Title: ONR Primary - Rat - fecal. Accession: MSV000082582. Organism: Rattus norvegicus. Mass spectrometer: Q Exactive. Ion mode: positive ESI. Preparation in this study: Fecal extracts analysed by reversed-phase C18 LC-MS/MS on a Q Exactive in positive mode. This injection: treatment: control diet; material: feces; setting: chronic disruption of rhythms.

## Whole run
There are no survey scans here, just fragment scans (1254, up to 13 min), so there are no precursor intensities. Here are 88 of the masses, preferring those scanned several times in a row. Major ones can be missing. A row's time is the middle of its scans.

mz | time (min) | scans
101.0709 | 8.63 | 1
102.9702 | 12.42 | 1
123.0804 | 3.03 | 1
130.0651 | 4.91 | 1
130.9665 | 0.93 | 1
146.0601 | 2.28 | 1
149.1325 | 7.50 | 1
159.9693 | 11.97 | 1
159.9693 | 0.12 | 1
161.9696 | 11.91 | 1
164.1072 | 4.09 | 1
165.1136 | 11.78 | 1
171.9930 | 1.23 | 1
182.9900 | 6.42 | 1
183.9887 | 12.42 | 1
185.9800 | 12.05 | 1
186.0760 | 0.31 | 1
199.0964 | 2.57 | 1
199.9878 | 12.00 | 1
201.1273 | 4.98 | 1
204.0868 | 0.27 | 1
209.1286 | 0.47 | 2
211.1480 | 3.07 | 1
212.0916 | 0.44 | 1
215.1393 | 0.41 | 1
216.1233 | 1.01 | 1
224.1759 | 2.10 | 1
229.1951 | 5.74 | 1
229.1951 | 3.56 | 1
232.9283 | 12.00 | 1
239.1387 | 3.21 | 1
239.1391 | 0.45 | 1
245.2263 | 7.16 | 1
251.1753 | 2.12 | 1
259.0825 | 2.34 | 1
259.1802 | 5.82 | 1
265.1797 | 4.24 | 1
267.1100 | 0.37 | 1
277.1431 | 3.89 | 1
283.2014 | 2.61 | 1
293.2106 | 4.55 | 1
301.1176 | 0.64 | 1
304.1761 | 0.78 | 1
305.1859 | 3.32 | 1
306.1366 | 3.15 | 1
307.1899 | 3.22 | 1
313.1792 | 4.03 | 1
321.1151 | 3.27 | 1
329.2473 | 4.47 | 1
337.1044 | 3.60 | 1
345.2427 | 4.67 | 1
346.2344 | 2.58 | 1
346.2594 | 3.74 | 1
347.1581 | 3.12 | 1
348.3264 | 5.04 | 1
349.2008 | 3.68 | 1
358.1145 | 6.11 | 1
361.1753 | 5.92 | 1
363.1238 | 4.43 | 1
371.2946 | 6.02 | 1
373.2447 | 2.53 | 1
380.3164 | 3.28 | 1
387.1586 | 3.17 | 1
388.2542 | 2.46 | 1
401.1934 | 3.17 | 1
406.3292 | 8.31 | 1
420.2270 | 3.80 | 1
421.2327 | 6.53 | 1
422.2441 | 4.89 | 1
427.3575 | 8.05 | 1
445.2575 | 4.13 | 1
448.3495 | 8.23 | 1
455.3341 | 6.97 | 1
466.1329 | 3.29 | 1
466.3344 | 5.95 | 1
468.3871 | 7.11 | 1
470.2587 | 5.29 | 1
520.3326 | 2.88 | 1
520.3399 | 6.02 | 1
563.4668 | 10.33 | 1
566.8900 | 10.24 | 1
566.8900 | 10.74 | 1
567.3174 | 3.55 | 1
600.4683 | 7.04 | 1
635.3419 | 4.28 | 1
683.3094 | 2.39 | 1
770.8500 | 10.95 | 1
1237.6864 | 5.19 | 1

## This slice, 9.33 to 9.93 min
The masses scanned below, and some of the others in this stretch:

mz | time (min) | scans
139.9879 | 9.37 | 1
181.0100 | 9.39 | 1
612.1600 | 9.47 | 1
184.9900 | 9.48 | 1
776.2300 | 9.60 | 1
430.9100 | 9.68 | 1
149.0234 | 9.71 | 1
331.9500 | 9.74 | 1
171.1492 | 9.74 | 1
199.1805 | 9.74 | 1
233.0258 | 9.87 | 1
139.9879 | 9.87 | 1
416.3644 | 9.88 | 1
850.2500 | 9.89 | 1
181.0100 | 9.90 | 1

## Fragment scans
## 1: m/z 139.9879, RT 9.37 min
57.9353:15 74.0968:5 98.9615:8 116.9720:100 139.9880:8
Likely inorganic or metal-containing ion. Estimated probability 0.80.

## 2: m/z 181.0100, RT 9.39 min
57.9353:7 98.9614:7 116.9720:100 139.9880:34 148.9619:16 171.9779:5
Likely inorganic or metal-containing ion. Estimated probability 0.80.

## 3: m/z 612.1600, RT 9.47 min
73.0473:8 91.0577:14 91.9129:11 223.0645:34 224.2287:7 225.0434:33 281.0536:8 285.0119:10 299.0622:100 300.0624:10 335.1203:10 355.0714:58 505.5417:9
Likely siloxane background ion. Estimated probability 0.95.

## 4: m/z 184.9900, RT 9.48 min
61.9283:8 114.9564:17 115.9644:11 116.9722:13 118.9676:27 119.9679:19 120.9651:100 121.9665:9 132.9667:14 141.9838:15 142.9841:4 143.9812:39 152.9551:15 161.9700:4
Likely inorganic or metal-containing ion. Estimated probability 0.80.

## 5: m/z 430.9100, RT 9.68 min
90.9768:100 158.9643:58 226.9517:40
Likely salt cluster ion. Estimated probability 0.80.

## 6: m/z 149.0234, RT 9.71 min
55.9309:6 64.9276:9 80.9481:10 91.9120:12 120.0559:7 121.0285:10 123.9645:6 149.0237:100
Composition C8H5O3+; not identified further. A better scan would help confirm this.

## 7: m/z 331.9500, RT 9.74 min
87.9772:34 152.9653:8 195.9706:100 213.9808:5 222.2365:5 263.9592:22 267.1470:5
Likely inorganic or metal-containing ion. Estimated probability 0.80.

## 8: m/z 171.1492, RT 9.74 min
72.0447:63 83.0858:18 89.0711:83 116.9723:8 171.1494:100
Ion C9H19N2O+, likely [M+H]+ of C9H18N2O; structure open. Estimated probability 0.90.
Candidates for C9H18N2O [M+H]+, with the chance of each: 3-Cyclohexyl-1,1-dimethylurea, CN(C)C(=O)NC1CCCCC1, p=28%; not listed, p=72%
Assigned peaks: 72.0447: C3H6NO+ (loss of C6H13N); 83.0858: C6H11+ (loss of C3H8N2O); 89.0711: C3H9N2O+ (loss of C6H10); 171.1494: C9H19N2O+ precursor

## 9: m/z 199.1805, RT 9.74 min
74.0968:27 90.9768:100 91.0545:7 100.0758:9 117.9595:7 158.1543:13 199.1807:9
Ion formula probably C11H23N2O+. Much of the strong signal is not assigned to this ion.

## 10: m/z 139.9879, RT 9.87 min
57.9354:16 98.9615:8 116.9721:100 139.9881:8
Likely inorganic or metal-containing ion. Estimated probability 0.80.

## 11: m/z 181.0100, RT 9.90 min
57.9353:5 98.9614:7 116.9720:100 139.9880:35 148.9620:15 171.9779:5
Likely inorganic or metal-containing ion. Estimated probability 0.80.

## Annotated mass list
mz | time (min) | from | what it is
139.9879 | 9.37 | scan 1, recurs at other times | probably an inorganic or metal-containing ion (perhaps background, or a peak's tail)
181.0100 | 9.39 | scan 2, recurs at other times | probably an inorganic or metal-containing ion (perhaps background, or a peak's tail)
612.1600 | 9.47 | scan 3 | probably a siloxane background ion
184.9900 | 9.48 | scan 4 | probably an inorganic or metal-containing ion
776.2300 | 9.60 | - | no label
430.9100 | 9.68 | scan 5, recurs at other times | probably a salt cluster ion (perhaps background, or a peak's tail)
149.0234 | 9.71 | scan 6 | probably C8H5O3+
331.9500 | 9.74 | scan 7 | probably an inorganic or metal-containing ion
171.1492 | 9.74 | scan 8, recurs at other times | probably C9H18N2O [M+H]+ (perhaps background, or a peak's tail)
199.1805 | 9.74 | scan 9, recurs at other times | tentatively C11H23N2O+ (the spectrum may be mixed) (perhaps background, or a peak's tail)
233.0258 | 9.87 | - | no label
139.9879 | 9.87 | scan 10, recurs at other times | probably an inorganic or metal-containing ion (perhaps background, or a peak's tail)
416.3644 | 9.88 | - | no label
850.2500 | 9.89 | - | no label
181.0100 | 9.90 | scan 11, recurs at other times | probably an inorganic or metal-containing ion (perhaps background, or a peak's tail)